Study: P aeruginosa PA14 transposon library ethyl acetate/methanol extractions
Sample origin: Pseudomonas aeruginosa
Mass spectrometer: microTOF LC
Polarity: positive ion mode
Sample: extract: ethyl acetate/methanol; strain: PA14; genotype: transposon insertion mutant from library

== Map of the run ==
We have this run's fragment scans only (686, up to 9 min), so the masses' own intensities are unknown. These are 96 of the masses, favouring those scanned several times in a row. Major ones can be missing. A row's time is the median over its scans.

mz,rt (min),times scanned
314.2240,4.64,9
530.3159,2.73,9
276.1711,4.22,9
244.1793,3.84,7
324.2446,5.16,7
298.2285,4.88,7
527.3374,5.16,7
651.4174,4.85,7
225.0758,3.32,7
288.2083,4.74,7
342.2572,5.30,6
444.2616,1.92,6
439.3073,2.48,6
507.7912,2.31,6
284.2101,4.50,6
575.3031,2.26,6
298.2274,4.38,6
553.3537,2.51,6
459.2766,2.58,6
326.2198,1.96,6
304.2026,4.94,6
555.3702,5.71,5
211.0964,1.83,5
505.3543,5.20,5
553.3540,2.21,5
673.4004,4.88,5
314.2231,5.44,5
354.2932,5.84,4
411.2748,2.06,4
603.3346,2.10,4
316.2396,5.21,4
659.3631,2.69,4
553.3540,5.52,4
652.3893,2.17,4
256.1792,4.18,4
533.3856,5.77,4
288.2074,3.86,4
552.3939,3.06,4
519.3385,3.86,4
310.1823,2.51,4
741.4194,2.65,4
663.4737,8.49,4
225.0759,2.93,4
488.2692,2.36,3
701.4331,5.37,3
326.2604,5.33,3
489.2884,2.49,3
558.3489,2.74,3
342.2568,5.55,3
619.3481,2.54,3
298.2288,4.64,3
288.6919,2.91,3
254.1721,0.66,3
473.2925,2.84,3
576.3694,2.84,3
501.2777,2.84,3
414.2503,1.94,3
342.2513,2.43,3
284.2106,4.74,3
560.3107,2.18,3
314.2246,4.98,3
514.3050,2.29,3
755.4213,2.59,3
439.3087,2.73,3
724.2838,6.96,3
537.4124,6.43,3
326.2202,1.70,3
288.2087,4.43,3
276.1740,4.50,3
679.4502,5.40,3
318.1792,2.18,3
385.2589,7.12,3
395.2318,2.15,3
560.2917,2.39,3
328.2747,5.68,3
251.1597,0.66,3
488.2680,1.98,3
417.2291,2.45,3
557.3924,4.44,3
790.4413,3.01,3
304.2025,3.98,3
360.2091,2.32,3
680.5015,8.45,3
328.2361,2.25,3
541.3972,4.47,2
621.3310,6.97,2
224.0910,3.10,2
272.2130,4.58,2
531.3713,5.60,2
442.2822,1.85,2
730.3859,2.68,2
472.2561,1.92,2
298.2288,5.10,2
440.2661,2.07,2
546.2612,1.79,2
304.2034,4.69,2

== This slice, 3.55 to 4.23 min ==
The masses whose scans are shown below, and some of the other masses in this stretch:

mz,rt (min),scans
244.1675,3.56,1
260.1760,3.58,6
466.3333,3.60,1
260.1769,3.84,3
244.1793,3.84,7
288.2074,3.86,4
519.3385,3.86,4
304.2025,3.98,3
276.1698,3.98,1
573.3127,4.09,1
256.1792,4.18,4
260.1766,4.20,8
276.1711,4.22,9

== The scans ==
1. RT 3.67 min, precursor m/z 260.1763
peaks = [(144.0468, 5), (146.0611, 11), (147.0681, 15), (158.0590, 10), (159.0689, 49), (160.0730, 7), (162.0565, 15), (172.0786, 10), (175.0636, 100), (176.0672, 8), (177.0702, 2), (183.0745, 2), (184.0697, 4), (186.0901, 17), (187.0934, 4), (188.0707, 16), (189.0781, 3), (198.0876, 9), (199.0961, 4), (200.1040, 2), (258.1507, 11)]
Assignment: Probably not a sample metabolite as such: calcium adduct ion, CaC15H26N+.

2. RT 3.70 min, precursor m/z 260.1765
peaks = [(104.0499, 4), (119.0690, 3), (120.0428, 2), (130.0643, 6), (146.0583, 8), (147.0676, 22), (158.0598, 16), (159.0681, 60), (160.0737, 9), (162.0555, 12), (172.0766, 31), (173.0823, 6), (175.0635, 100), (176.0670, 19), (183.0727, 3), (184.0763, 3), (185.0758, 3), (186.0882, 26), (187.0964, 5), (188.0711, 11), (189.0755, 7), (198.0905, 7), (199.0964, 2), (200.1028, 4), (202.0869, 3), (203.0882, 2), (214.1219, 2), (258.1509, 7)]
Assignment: Probably not a sample metabolite as such: calcium adduct ion, CaC15H26N+.

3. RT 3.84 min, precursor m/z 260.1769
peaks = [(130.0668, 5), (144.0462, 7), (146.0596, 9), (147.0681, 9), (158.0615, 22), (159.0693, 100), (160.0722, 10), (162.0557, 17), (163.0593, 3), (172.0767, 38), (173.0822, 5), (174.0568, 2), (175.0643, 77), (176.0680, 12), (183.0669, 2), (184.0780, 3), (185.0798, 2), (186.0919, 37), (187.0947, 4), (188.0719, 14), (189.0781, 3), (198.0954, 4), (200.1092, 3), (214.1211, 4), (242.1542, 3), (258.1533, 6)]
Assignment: Best ion formula, uncertain: C15H22N3O+. This spectrum alone may not be enough to confirm it.
Peaks: 130.0668 = C9H8N+; 144.0462 = C9H6NO+; 146.0596 = C9H8NO+; 158.0615 = C10H8NO+; 172.0767 = C11H10NO+ (C4H12N2 lost); 186.0919 = C12H12NO+ (C3H10N2 lost)
Chance of each structure for C15H21N3O [M+H]+: NC(=O)CCCCCCCc1nc2ccccc2[nH]1 (in silico) 11%; something else 89%

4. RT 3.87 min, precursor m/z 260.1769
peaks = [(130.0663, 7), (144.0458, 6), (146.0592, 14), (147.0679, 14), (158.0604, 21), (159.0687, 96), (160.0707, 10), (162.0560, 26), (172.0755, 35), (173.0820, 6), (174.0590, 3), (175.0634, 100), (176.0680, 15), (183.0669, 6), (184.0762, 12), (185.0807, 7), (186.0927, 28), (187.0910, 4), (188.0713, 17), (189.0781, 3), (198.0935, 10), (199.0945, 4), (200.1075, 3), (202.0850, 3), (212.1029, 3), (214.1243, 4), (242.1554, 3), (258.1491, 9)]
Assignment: Best ion formula, uncertain: C15H22N3O+. This spectrum alone may not be enough to confirm it.
Peaks: 130.0663 = C9H8N+; 144.0458 = C9H6NO+; 146.0592 = C9H8NO+; 158.0604 = C10H8NO+; 172.0755 = C11H10NO+ (C4H12N2 lost); 186.0927 = C12H12NO+ (C3H10N2 lost); 214.1243 = C14H16NO+ (CH6N2 lost)
Chance of each structure for C15H21N3O [M+H]+: NC(=O)CCCCCCCc1nc2ccccc2[nH]1 (in silico) 10%; something else 90%

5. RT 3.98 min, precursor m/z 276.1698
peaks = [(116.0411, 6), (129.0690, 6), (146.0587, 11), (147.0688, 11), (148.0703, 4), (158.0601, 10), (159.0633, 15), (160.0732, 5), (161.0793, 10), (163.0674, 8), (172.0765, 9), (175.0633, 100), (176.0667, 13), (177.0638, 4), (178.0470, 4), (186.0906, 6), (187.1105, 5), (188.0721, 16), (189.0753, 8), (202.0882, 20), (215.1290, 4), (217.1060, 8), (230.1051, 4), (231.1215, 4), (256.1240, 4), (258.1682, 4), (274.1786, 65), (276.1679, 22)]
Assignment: Best ion formula, uncertain: C15H22N3O2+. This spectrum alone may not be enough to confirm it.
Peaks: 129.0690 = C10H9+; 146.0587 = C9H8NO+; 158.0601 = C10H8NO+; 172.0765 = C11H10NO+; 186.0906 = C12H12NO+ (C3H10N2O lost); 187.1105 = C13H15O+ (C2H7N3O lost); 188.0721 = C11H10NO2+ (C4H12N2 lost); 202.0882 = C12H12NO2+ (C3H10N2 lost); 276.1679 = C15H22N3O2+ (precursor)
Chance of each structure for C15H21N3O2 [M+H]+: 3-(4-aminobutyl)-6-benzylpiperazine-2,5-dione, NCCCCC1NC(=O)C(Cc2ccccc2)NC1=O 14%; something else 86%

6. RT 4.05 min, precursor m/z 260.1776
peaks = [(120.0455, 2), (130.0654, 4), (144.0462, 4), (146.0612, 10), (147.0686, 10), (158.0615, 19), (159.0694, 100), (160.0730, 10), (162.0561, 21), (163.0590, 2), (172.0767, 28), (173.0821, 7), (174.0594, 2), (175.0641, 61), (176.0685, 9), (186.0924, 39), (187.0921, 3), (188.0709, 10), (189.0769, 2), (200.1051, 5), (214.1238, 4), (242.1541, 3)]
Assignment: Best ion formula, uncertain: C15H22N3O+. This spectrum alone may not be enough to confirm it.
Peaks: 130.0654 = C9H8N+; 144.0462 = C9H6NO+; 146.0612 = C9H8NO+; 158.0615 = C10H8NO+; 172.0767 = C11H10NO+ (C4H12N2 lost); 186.0924 = C12H12NO+ (C3H10N2 lost); 200.1051 = C13H14NO+ (C2H8N2 lost); 214.1238 = C14H16NO+ (CH6N2 lost)
Chance of each structure for C15H21N3O [M+H]+: NC(=O)CCCCCCCc1nc2ccccc2[nH]1 (in silico) 11%; something else 89%

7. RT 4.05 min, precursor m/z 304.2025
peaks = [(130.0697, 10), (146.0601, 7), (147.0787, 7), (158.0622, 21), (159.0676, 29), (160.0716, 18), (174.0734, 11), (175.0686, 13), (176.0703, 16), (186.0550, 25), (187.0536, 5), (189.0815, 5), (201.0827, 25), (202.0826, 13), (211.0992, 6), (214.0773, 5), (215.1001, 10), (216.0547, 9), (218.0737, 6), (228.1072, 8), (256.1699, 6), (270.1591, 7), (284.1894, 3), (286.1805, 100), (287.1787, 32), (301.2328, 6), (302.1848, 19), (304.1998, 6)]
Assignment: Best ion formula, uncertain: C17H26N3O2+. Some main peaks are unassigned, so the spectrum may be mixed.

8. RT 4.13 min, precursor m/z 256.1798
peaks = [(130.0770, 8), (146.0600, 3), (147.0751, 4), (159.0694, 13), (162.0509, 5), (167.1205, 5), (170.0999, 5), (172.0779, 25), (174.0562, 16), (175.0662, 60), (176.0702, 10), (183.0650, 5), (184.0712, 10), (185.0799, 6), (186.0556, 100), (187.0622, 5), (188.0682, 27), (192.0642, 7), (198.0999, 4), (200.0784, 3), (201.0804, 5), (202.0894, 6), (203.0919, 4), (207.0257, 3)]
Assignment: Probably not a sample metabolite as such: calcium adduct ion, CaC12H28N2O+. A better scan would help confirm this.

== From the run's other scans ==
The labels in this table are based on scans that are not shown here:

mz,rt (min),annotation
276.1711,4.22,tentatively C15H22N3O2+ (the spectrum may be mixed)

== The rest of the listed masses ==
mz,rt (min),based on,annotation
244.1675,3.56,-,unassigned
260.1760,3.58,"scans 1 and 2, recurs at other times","probably a calcium adduct ion (perhaps background, or a peak's tail)"
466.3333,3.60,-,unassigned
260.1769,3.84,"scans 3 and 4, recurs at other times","tentatively C15H22N3O+ (perhaps background, or a peak's tail)"
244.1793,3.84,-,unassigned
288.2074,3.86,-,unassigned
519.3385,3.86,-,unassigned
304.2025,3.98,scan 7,tentatively C17H26N3O2+ (the spectrum may be mixed)
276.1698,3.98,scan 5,tentatively C15H22N3O2+
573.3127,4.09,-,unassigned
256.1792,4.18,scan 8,probably a calcium adduct ion
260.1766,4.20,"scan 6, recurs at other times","tentatively C15H22N3O+ (perhaps background, or a peak's tail)"